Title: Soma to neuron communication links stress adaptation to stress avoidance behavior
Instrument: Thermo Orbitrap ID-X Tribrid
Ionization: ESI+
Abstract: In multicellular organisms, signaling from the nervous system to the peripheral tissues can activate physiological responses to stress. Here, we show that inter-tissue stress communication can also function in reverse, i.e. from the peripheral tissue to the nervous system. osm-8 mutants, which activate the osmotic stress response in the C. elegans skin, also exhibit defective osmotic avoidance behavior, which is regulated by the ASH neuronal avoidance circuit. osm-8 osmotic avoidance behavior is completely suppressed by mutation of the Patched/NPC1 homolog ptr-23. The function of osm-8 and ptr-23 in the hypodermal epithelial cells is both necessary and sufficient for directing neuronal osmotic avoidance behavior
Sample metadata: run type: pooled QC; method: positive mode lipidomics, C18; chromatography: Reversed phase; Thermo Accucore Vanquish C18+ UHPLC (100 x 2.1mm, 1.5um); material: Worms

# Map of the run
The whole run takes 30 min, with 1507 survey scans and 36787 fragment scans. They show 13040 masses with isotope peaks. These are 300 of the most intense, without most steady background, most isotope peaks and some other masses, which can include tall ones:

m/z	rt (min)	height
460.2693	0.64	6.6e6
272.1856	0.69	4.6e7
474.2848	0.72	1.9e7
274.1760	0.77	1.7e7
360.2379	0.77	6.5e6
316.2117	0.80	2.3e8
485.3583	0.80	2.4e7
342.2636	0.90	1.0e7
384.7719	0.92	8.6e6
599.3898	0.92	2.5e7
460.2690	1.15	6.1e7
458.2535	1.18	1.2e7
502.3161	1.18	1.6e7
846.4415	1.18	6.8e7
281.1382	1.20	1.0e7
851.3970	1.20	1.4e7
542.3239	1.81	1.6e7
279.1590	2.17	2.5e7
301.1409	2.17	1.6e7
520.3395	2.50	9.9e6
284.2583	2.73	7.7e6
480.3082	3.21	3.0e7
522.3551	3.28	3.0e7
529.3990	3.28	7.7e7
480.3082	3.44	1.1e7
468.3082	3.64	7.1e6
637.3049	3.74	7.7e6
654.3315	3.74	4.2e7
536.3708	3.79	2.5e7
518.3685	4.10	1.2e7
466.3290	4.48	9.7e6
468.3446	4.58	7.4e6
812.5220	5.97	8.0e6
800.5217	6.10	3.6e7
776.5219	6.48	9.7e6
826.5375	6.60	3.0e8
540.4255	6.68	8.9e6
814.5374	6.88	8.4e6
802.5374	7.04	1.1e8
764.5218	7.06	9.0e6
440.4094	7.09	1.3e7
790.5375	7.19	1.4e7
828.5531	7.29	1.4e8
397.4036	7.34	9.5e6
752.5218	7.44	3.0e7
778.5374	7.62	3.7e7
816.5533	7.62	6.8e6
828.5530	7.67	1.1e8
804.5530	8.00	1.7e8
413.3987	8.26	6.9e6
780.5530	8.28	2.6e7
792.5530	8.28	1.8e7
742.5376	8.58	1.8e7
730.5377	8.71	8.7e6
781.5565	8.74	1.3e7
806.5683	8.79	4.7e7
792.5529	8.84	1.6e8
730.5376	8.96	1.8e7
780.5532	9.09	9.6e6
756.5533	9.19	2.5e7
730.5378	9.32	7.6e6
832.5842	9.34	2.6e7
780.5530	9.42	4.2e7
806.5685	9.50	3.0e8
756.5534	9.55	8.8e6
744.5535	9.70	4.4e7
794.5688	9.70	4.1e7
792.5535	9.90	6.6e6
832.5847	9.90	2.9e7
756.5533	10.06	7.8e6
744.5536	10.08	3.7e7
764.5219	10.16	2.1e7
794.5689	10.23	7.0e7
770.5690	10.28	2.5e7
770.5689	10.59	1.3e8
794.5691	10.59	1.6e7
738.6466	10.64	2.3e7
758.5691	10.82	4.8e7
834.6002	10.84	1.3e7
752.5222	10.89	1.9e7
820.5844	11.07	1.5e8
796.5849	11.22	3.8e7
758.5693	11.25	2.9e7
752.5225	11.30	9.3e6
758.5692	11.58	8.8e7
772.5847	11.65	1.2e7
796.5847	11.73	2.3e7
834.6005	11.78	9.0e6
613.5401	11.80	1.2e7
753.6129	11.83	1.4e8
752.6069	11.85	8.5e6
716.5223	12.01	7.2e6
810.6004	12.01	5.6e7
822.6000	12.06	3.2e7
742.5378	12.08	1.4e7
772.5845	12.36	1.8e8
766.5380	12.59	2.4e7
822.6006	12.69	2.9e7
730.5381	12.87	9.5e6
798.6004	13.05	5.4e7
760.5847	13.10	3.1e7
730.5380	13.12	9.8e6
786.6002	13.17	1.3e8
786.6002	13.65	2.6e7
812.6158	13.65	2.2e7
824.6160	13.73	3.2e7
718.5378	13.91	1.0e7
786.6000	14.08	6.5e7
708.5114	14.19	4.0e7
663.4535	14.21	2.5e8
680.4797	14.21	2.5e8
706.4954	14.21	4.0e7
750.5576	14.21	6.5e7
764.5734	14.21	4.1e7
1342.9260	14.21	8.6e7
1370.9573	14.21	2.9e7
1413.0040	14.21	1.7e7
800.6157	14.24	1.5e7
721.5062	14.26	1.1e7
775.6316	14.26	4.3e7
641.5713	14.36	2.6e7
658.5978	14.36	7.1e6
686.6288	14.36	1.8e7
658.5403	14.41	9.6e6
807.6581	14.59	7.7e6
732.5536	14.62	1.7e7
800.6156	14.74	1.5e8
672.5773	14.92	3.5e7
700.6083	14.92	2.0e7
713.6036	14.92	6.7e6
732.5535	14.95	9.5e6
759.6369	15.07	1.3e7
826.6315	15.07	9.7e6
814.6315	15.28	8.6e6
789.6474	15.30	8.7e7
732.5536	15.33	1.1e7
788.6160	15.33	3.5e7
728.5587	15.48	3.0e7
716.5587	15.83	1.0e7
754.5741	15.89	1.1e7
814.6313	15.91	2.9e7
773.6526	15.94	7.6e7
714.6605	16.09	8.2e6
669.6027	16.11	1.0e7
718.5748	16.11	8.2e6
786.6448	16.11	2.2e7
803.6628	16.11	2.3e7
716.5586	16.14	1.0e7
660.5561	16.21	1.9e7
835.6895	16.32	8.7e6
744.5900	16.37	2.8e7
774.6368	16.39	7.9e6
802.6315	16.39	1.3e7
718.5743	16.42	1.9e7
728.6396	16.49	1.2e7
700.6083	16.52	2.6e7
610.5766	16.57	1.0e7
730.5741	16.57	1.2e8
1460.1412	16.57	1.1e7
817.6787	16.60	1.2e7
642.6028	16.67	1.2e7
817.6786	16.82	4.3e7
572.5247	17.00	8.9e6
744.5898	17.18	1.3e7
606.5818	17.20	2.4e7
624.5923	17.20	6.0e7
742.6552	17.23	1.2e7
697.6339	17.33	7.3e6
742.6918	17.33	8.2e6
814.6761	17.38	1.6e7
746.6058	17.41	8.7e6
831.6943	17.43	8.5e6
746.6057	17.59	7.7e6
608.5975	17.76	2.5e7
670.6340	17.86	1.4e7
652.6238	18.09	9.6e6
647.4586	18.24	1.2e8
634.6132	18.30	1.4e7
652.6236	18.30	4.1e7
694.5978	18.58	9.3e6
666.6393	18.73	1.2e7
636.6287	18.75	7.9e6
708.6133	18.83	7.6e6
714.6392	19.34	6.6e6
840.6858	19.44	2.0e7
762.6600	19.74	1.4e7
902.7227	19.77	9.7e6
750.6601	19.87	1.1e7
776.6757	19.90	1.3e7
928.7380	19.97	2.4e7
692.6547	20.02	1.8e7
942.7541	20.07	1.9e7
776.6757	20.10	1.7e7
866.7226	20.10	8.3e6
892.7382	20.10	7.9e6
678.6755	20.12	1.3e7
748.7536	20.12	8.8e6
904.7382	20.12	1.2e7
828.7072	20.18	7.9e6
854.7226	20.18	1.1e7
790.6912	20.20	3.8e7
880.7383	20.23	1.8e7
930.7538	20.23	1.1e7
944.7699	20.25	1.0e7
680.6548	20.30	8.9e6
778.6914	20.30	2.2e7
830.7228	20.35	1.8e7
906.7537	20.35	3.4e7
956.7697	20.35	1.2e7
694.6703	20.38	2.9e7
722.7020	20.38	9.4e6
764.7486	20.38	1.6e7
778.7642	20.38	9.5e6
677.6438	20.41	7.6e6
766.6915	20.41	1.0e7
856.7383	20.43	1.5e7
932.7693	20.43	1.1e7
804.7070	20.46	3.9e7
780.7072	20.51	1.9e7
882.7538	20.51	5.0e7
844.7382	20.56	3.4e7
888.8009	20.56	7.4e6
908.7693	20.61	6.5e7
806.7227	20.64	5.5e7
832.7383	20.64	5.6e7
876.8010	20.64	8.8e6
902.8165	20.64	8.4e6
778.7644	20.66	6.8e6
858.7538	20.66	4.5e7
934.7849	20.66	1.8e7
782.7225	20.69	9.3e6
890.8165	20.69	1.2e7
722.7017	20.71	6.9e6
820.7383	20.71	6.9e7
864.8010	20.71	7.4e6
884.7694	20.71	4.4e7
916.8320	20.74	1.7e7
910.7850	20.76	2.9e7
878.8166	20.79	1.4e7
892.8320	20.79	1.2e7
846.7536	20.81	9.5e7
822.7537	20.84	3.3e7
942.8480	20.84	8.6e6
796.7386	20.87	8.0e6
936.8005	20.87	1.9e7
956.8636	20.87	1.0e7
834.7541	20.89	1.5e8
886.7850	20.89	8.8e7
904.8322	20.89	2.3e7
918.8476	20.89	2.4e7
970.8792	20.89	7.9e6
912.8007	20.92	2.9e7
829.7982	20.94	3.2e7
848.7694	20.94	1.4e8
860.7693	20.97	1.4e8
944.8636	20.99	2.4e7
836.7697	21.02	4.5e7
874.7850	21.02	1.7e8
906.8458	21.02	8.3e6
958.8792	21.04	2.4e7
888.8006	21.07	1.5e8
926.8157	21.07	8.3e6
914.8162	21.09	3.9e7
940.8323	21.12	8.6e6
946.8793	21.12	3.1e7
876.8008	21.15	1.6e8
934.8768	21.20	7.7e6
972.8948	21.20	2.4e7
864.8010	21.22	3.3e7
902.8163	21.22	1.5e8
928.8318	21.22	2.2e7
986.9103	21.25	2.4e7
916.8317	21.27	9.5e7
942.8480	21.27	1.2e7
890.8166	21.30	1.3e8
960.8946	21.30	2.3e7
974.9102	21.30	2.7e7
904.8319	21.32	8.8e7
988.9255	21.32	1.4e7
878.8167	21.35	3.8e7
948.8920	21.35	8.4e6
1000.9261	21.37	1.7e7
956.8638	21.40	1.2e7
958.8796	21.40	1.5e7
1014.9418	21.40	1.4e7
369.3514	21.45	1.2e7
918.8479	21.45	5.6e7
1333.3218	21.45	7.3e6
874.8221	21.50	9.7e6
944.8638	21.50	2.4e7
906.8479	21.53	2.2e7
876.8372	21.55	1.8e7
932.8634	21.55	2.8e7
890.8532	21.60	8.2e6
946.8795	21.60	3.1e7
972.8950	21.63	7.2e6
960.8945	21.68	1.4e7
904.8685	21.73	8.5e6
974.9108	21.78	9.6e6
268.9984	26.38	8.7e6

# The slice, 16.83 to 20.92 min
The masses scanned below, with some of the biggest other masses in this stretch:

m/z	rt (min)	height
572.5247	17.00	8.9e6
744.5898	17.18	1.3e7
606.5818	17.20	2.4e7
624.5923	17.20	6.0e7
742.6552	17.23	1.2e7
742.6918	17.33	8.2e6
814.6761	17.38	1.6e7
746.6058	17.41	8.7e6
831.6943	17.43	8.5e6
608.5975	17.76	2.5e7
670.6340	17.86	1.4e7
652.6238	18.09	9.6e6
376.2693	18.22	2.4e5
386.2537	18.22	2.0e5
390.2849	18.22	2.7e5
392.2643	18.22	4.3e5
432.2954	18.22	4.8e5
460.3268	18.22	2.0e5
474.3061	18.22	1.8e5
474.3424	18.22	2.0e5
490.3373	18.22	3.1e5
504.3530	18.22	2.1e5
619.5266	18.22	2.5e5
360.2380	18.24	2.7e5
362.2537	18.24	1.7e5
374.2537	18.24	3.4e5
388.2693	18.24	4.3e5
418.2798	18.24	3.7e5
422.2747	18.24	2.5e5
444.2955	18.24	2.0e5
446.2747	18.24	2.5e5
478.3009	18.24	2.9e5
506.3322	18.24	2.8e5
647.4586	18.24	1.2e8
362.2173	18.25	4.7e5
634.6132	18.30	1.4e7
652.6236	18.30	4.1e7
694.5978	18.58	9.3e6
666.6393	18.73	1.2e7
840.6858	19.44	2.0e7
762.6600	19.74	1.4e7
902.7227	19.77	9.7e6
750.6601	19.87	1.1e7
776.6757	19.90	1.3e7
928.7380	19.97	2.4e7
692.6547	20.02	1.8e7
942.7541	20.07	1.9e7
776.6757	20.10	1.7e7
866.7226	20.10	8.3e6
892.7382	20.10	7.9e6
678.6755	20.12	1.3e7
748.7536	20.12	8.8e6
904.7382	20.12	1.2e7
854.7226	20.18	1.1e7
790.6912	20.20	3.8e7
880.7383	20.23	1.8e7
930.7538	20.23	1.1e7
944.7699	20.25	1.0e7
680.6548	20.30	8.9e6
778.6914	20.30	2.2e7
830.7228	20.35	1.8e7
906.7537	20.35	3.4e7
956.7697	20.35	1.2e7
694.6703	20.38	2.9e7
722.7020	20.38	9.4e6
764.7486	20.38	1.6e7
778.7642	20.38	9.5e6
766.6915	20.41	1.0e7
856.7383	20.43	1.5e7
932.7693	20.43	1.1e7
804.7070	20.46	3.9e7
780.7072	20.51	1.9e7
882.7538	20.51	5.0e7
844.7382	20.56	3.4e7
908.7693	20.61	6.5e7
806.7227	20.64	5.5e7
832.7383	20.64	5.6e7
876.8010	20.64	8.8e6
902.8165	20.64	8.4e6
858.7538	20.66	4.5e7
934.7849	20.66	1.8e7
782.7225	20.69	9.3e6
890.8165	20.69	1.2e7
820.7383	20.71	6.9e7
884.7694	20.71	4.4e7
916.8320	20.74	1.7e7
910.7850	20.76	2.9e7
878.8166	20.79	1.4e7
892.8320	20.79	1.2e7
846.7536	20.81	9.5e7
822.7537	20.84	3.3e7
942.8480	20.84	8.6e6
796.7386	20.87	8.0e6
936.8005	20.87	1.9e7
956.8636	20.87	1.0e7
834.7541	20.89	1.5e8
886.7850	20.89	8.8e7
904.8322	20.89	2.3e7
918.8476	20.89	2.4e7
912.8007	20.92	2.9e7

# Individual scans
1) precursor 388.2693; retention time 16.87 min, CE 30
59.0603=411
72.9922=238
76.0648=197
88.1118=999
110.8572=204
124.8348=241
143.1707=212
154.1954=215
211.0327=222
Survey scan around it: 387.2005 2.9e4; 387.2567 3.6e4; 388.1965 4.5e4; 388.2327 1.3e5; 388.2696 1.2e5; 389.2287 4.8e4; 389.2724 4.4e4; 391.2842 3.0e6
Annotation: Best ion formula, uncertain: C20H38NO6+. This ion alone may not settle the call. Some main peaks are unassigned, so the spectrum may be mixed. The spectrum may be mixed.

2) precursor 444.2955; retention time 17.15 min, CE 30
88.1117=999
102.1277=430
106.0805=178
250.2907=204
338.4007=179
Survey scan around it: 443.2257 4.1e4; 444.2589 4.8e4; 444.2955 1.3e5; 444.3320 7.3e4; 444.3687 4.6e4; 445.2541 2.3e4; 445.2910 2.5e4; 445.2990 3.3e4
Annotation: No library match. Tentative formulas, best first: C23H42NO7+, score 0.65. Fragments with one fitting formula: 102.1277 C6H16N+, 88.1117 C5H14N+. The spectrum may be mixed.

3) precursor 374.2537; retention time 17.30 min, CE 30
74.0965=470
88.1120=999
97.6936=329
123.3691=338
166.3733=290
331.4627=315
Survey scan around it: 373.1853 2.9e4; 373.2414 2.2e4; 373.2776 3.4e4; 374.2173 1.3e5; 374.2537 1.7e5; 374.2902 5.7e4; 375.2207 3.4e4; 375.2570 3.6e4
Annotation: Best ion formula, uncertain: C19H36NO6+. The spectrum may be mixed.
Annotated peaks: 74.0965 C4H12N+ | 88.1120 C5H14N+

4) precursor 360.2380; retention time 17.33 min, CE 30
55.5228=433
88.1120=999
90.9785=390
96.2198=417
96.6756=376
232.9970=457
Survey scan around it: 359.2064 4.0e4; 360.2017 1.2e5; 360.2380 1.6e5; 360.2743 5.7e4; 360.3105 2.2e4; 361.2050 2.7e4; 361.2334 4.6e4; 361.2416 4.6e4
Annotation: Best ion formula, uncertain: C18H34NO6+. This ion alone may not settle the call. Some main peaks are unassigned, so the spectrum may be mixed. The spectrum may be mixed.

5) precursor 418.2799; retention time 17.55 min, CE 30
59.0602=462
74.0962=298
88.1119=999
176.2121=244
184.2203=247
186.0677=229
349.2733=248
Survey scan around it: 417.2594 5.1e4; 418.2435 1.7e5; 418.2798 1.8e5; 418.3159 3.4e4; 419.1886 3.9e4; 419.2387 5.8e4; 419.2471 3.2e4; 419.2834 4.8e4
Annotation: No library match. No confident formula. Fragments with one fitting formula: 88.1119 C5H14N+, 74.0962 C4H12N+, 59.0602 C2H7N2+. The spectrum may be mixed.

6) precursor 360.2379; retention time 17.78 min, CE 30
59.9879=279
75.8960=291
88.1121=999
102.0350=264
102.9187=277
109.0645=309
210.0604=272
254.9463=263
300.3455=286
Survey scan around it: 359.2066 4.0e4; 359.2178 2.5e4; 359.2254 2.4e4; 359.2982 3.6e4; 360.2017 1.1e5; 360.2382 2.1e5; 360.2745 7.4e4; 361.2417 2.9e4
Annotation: Best ion formula, uncertain: C18H34NO6+. This scan alone may not settle the call. Some main peaks are unassigned, so the spectrum may be mixed.

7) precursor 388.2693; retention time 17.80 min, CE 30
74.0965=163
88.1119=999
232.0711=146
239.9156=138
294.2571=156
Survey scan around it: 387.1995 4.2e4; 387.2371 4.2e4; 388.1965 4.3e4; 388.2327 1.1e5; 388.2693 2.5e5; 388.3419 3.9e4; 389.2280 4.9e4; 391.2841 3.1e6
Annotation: Best ion formula, uncertain: C20H38NO6+. This scan alone may not settle the call.
Annotated peaks: 74.0965 C4H12N+ | 88.1119 C5H14N+

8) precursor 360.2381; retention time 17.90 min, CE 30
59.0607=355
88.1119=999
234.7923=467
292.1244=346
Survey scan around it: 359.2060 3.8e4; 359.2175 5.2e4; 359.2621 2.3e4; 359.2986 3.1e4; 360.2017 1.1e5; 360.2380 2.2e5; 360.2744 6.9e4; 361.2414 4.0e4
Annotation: Best ion formula, uncertain: C18H34NO6+. This scan alone may not settle the call. Some main peaks are unassigned, so the spectrum may be mixed.

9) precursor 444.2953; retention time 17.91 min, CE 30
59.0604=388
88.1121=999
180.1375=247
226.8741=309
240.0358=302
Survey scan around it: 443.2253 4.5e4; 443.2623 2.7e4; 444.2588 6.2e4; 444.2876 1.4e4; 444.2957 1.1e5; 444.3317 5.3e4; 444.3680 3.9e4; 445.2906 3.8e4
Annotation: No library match. No confident formula. Fragments with one fitting formula: 88.1121 C5H14N+, 59.0604 C2H7N2+. The spectrum may be mixed.

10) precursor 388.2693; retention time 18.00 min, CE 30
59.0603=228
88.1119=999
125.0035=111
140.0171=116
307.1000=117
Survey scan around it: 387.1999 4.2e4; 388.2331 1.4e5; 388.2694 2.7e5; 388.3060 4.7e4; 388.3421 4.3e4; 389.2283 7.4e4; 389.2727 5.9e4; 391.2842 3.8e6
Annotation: Best ion formula, uncertain: C20H38NO6+. This scan alone may not settle the call. The spectrum may be mixed.
Annotated peaks: 88.1119 C5H14N+

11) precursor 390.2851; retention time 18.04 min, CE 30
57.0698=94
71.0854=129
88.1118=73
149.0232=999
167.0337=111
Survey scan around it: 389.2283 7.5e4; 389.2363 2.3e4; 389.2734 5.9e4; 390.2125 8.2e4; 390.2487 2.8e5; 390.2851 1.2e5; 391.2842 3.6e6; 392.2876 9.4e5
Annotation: Best ion formula, uncertain: C20H40NO6+. This ion alone may not settle the call. The spectrum may be mixed.
Annotated peaks: 57.0698 C4H9+ | 71.0854 C5H11+ | 88.1118 C5H14N+ | 149.0232 C8H5O3+ | 167.0337 C8H7O4+

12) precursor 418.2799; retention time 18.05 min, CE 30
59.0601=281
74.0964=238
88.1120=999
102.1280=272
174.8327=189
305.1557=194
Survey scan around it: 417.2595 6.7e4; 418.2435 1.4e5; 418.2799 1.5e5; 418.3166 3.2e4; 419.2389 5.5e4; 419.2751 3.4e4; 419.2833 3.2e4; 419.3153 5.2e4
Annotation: Best ion formula, uncertain: C21H40NO7+. This scan alone may not settle the call. The spectrum may be mixed.
Annotated peaks: 74.0964 C4H12N+ | 88.1120 C5H14N+ | 102.1280 C6H16N+

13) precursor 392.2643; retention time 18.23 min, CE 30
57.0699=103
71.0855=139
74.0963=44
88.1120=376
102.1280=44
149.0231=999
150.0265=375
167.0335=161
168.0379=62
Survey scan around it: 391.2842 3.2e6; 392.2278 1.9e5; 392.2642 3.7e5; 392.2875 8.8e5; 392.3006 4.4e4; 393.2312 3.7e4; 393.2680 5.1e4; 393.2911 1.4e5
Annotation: Best ion formula, uncertain: C19H38NO7+. This ion alone may not settle the call. The spectrum may be mixed.
Annotated peaks: 57.0699 C4H9+ | 71.0855 C5H11+ | 74.0963 C4H12N+ | 88.1120 C5H14N+ | 102.1280 C6H16N+ | 149.0231 C8H5O3+ | 167.0335 C8H7O4+

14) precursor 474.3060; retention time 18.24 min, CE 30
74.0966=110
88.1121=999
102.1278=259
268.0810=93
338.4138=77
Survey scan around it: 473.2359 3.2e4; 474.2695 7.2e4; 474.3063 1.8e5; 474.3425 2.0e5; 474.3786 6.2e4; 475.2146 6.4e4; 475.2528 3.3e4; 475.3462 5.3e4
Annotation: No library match. No confident formula. Fragments with one fitting formula: 102.1278 C6H16N+, 88.1121 C5H14N+, 74.0966 C4H12N+. The spectrum may be mixed.

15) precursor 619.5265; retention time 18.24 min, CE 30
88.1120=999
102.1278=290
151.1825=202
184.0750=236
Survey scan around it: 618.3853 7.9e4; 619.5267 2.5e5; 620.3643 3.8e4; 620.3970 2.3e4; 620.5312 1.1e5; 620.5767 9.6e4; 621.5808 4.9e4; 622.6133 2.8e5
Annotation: Composition C37H72NaO5+; not identified further. This ion alone may not settle the call. Some main peaks are unassigned, so the spectrum may be mixed.

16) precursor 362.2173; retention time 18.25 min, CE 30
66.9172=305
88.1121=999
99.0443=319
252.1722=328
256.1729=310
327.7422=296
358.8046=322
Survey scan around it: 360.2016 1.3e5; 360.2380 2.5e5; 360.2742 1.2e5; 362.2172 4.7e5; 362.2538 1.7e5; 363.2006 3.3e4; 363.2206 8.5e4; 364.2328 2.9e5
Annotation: Best ion formula, uncertain: C17H32NO7+. This scan alone may not settle the call.
Annotated peaks: 88.1121 C5H14N+ | 99.0443 C5H7O2+ | 252.1722 C15H24O3+•

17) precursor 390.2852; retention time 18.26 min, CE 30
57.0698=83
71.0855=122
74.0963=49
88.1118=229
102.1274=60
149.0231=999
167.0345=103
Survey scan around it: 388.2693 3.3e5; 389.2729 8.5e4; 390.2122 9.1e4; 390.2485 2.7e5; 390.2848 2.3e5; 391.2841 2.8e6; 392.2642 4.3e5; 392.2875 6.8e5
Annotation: Best ion formula, uncertain: C20H40NO6+. This ion alone may not settle the call. The spectrum may be mixed.
Annotated peaks: 57.0698 C4H9+ | 71.0855 C5H11+ | 74.0963 C4H12N+ | 88.1118 C5H14N+ | 102.1274 C6H16N+ | 149.0231 C8H5O3+ | 167.0345 C8H7O4+

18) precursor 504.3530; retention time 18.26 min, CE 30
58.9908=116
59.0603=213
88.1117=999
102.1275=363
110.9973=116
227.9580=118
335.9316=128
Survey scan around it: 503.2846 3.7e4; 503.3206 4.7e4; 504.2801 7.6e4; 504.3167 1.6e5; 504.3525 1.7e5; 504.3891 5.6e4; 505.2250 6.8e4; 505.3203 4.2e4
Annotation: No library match. No confident formula. Fragments with one fitting formula: 102.1275 C6H16N+, 88.1117 C5H14N+, 59.0603 C2H7N2+. The spectrum may be mixed.

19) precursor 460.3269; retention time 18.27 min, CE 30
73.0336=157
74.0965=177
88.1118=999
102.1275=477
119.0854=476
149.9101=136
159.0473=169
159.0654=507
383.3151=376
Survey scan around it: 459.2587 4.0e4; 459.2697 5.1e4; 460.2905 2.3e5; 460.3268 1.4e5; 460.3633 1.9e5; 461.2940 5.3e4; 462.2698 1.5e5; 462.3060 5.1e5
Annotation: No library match. No confident formula. Fragments with one fitting formula: 119.0854 C9H11+, 102.1275 C6H16N+, 88.1118 C5H14N+, 74.0965 C4H12N+. The spectrum may be mixed.

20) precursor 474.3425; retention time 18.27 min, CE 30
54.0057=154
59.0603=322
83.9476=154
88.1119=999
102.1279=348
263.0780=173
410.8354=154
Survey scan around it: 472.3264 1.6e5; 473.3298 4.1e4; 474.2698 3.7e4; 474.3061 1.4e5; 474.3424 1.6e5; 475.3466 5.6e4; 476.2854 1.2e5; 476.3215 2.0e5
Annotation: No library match. No confident formula. Fragments with one fitting formula: 102.1279 C6H16N+, 88.1119 C5H14N+, 59.0603 C2H7N2+. The spectrum may be mixed.

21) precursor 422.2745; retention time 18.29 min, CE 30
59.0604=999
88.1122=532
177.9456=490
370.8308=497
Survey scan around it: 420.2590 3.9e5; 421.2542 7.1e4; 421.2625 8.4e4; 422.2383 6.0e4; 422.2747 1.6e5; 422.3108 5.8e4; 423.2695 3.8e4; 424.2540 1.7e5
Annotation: Best ion formula, uncertain: C20H40NO8+. This ion alone may not settle the call. Some main peaks are unassigned, so the spectrum may be mixed.

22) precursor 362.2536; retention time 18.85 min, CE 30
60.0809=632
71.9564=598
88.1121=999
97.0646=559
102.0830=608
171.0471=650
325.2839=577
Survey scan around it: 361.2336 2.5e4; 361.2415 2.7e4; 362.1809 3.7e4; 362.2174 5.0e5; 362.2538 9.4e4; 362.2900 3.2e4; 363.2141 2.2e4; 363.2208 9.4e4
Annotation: Best ion formula, uncertain: C18H36NO6+. This ion alone may not settle the call. Some main peaks are unassigned, so the spectrum may be mixed. The spectrum may be mixed.

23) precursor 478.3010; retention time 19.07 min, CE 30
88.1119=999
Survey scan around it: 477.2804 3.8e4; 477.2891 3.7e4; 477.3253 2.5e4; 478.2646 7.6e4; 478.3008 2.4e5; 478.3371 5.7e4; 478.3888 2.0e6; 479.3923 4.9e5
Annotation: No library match. Tentative formulas, best first: C23H44NO9+, score 0.77. Fragments with one fitting formula: 88.1119 C5H14N+. The spectrum may be mixed.

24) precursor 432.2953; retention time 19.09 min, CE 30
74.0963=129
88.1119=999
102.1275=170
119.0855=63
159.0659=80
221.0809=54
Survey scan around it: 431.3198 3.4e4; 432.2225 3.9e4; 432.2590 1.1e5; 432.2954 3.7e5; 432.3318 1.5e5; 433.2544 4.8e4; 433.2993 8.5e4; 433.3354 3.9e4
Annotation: Best ion formula, uncertain: C22H42NO7+.
Annotated peaks: 74.0963 C4H12N+ | 88.1119 C5H14N+ | 102.1275 C6H16N+ | 119.0855 C9H11+ | 159.0659 C7H11O4+ | 221.0809 C12H13O4+

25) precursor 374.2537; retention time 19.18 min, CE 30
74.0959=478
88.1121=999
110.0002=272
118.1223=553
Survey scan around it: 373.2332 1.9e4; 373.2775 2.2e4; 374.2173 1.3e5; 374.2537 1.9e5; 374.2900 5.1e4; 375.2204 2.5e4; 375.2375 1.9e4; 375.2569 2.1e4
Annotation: Best ion formula, uncertain: C19H36NO6+. This scan alone may not settle the call. The spectrum may be mixed.
Annotated peaks: 74.0959 C4H12N+ | 88.1121 C5H14N+ | 118.1223 C6H16NO+

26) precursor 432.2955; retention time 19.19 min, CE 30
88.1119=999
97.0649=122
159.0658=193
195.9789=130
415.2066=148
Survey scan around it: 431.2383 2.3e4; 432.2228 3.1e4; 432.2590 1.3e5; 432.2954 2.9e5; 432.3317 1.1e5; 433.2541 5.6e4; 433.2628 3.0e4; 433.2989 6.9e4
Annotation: Best ion formula, uncertain: C22H42NO7+. This scan alone may not settle the call. The spectrum may be mixed.
Annotated peaks: 88.1119 C5H14N+ | 97.0649 C6H9O+ | 159.0658 C7H11O4+

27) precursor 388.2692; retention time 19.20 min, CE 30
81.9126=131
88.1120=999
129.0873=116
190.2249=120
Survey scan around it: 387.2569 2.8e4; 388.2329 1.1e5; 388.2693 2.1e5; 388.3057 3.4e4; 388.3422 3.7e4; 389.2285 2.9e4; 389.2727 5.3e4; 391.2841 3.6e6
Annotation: Best ion formula, uncertain: C20H38NO6+. This scan alone may not settle the call. The spectrum may be mixed.
Annotated peaks: 88.1120 C5H14N+
Structure candidates for C20H34O6 [M+NH4]+, most likely first: TXB2, CCCCCC(O)C=CC1OC(O)CC(O)C1CC=CCCCC(=O)O (0.10) | none of these (0.90)

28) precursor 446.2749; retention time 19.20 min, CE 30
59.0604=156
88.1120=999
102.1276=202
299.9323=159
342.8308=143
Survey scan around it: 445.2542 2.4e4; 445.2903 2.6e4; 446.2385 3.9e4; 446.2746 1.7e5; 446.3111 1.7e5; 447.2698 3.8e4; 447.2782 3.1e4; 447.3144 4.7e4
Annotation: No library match. No confident formula. Fragments with one fitting formula: 102.1276 C6H16N+, 88.1120 C5H14N+, 59.0604 C2H7N2+. The spectrum may be mixed.

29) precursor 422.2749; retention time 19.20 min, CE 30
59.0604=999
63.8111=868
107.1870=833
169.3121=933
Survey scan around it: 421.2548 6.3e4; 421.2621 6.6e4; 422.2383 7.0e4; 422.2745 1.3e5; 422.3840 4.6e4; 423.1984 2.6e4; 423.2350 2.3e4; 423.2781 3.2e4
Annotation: Best ion formula, uncertain: C20H40NO8+. This ion alone may not settle the call. Some main peaks are unassigned, so the spectrum may be mixed. The spectrum may be mixed.

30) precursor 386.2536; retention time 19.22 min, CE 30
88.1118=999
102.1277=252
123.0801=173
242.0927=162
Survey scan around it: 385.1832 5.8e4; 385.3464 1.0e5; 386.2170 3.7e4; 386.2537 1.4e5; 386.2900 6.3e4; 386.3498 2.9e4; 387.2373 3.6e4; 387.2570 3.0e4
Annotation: Best ion formula, uncertain: C20H36NO6+. The spectrum may be mixed.
Annotated peaks: 88.1118 C5H14N+ | 102.1277 C6H16N+ | 123.0801 C8H11O+

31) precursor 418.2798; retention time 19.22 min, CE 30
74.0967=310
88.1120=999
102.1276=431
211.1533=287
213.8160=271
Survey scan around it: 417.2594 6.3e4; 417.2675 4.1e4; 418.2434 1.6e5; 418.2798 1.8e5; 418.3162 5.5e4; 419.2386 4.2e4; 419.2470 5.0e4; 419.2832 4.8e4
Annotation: Best ion formula, uncertain: C21H40NO7+. This scan alone may not settle the call. The spectrum may be mixed.
Annotated peaks: 74.0967 C4H12N+ | 88.1120 C5H14N+ | 102.1276 C6H16N+

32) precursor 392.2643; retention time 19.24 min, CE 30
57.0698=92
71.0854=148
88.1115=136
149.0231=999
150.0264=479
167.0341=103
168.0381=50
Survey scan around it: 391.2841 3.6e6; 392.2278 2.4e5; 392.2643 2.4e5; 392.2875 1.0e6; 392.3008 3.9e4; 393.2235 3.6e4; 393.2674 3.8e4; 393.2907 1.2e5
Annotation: Best ion formula, uncertain: C19H38NO7+. This ion alone may not settle the call. The spectrum may be mixed.
Annotated peaks: 57.0698 C4H9+ | 71.0854 C5H11+ | 88.1115 C5H14N+ | 149.0231 C8H5O3+ | 167.0341 C8H7O4+

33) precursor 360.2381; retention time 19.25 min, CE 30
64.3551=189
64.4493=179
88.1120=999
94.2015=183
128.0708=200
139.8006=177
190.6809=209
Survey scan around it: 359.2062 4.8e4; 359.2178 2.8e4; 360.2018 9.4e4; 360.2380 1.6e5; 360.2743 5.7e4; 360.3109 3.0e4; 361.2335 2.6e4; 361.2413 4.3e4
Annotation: Best ion formula, uncertain: C18H34NO6+. This ion alone may not settle the call. The spectrum may be mixed.
Annotated peaks: 88.1120 C5H14N+ | 128.0708 C6H10NO2+

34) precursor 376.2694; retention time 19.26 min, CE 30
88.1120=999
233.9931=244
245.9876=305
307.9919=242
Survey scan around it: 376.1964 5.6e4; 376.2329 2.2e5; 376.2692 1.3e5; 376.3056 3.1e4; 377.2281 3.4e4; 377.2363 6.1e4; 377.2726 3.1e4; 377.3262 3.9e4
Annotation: Best ion formula, uncertain: C19H38NO6+. This scan alone may not settle the call. The spectrum may be mixed.
Annotated peaks: 88.1120 C5H14N+

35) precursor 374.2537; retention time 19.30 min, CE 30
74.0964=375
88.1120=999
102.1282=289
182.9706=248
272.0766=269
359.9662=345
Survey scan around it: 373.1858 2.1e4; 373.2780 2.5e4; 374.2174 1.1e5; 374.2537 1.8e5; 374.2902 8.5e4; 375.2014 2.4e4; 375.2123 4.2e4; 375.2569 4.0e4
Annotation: Best ion formula, uncertain: C19H36NO6+. The spectrum may be mixed.
Annotated peaks: 74.0964 C4H12N+ | 88.1120 C5H14N+ | 102.1282 C6H16N+

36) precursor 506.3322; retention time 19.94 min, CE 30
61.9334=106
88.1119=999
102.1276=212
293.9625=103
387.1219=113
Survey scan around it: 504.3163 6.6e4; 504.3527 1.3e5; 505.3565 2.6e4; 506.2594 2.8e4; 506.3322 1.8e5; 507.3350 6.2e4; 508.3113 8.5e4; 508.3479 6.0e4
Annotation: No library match. Tentative formulas, best first: C25H48NO9+, score 0.55. Under C25H48NO9+: assigned product ions: 102.1276 C6H16N+, 88.1119 C5H14N+.

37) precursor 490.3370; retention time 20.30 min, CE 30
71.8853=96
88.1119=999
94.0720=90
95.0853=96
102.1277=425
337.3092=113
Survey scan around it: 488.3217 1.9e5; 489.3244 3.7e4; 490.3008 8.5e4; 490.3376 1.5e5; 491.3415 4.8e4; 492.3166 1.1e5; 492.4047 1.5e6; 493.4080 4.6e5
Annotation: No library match. Tentative formulas, best first: C25H48NO8+, score 0.81. Under C25H48NO8+: assigned ions: 337.3092 C22H41O2+, 95.0853 C7H11+.

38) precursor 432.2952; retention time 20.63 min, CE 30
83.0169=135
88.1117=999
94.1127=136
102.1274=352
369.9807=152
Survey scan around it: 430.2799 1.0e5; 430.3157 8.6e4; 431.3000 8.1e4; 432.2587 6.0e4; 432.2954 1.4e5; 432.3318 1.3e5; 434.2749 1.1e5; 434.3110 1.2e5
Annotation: Best ion formula, uncertain: C22H42NO7+. This scan alone may not settle the call. The spectrum may be mixed.
Annotated peaks: 88.1117 C5H14N+ | 102.1274 C6H16N+

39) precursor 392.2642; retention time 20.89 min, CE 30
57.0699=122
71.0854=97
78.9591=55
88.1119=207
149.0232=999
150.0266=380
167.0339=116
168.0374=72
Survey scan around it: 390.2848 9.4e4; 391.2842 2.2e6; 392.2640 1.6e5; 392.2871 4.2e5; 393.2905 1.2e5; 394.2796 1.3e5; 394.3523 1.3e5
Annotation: Best ion formula, uncertain: C19H38NO7+. This ion alone may not settle the call. The spectrum may be mixed.
Annotated peaks: 57.0699 C4H9+ | 71.0854 C5H11+ | 88.1119 C5H14N+ | 149.0232 C8H5O3+ | 167.0339 C8H7O4+

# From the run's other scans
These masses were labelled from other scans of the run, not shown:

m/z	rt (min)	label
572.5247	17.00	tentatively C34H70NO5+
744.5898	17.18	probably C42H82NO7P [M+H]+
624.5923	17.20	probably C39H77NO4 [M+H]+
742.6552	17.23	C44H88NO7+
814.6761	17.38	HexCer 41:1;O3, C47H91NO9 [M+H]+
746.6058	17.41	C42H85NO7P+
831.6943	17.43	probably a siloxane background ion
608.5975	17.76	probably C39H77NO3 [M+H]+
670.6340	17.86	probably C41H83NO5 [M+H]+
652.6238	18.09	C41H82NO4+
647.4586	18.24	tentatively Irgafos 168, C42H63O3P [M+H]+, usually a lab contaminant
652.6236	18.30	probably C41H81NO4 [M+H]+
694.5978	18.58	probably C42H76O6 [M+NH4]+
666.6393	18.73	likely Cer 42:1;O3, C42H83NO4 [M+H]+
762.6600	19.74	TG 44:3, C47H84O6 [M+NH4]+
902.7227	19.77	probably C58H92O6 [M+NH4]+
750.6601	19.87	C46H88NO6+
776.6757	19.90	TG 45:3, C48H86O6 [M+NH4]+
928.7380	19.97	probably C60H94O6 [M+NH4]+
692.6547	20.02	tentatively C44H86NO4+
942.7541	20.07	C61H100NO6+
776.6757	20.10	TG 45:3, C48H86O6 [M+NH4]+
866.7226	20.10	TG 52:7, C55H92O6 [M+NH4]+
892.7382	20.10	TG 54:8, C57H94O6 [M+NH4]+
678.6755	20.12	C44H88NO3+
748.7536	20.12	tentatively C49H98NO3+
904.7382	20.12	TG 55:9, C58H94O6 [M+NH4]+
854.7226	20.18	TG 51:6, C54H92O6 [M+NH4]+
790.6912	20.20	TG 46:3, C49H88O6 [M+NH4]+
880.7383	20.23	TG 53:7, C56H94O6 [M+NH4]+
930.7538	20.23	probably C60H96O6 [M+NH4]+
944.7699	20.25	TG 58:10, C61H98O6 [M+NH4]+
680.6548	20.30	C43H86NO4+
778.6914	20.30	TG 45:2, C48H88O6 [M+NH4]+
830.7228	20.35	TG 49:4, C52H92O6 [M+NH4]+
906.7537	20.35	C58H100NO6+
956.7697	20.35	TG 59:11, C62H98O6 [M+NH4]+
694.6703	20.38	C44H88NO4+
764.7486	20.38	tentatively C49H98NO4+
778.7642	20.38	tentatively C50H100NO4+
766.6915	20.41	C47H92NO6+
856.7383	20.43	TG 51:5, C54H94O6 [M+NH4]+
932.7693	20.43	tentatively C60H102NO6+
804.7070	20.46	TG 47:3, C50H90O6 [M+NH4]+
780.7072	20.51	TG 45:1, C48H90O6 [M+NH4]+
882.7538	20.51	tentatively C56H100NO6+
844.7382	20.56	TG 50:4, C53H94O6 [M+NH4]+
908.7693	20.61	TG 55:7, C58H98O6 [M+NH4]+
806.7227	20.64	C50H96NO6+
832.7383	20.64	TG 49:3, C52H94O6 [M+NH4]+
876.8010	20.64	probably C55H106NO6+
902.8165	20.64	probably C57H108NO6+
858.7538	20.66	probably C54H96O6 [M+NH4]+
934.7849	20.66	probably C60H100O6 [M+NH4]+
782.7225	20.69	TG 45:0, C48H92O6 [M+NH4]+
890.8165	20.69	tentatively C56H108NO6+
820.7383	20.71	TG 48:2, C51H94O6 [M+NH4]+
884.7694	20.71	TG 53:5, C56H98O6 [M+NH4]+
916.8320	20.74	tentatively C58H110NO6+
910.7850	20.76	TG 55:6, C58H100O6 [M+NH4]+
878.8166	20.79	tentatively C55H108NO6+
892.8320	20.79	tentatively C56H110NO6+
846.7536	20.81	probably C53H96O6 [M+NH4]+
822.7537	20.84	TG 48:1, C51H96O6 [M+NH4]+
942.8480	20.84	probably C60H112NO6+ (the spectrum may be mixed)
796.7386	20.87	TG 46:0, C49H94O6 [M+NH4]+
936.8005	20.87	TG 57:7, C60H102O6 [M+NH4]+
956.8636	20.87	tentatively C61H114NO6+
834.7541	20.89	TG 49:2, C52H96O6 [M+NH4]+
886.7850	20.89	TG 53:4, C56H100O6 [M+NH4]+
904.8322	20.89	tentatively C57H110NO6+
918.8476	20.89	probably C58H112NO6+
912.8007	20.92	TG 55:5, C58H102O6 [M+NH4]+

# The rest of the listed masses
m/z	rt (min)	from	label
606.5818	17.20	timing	probably [M+H-H2O]+ of the molecule that gives 624.5923 (C39H77NO4)
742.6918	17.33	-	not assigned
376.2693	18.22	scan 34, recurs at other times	tentatively C19H38NO6+ (the spectrum may be mixed) (perhaps background, or a peak's tail)
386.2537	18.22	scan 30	tentatively C20H36NO6+ (the spectrum may be mixed)
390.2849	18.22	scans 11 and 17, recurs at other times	tentatively C20H40NO6+ (the spectrum may be mixed) (perhaps background, or a peak's tail)
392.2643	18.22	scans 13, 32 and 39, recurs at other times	tentatively C19H38NO7+ (the spectrum may be mixed) (perhaps background, or a peak's tail)
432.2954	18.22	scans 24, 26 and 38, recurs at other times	tentatively C22H42NO7+ (perhaps background, or a peak's tail)
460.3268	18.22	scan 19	not assigned
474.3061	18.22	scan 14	not assigned
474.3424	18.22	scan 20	not assigned
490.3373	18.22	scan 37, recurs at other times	not assigned (perhaps background, or a peak's tail)
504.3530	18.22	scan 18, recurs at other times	not assigned (perhaps background, or a peak's tail)
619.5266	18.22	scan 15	probably C37H72NaO5+ (the spectrum may be mixed)
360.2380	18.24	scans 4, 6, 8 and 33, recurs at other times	tentatively C18H34NO6+ (the spectrum may be mixed) (perhaps background, or a peak's tail)
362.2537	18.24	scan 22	tentatively C18H36NO6+ (the spectrum may be mixed)
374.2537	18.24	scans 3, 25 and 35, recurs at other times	tentatively C19H36NO6+ (the spectrum may be mixed) (perhaps background, or a peak's tail)
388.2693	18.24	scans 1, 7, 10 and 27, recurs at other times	tentatively C20H38NO6+ (the spectrum may be mixed) (perhaps background, or a peak's tail)
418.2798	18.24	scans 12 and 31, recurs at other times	tentatively C21H40NO7+ (the spectrum may be mixed) (perhaps background, or a peak's tail)
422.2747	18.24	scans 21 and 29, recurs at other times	tentatively C20H40NO8+ (the spectrum may be mixed) (perhaps background, or a peak's tail)
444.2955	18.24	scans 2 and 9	not assigned
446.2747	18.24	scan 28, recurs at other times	not assigned (perhaps background, or a peak's tail)
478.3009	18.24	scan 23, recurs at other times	not assigned (perhaps background, or a peak's tail)
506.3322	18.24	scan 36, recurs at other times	not assigned (perhaps background, or a peak's tail)
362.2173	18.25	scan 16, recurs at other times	tentatively C17H32NO7+ (perhaps background, or a peak's tail)
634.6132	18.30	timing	probably [M+H-H2O]+ of the molecule that gives 652.6236 (C41H81NO4)
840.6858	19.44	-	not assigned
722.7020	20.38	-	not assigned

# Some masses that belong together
- At 17.20 min, 2 masses probably come from one molecule, C39H77NO4: 624.5923 [M+H]+ and 606.5818 [M+H-H2O]+.
- At 18.30 min, 2 masses probably come from one molecule, C41H81NO4: 652.6236 [M+H]+ and 634.6132 [M+H-H2O]+.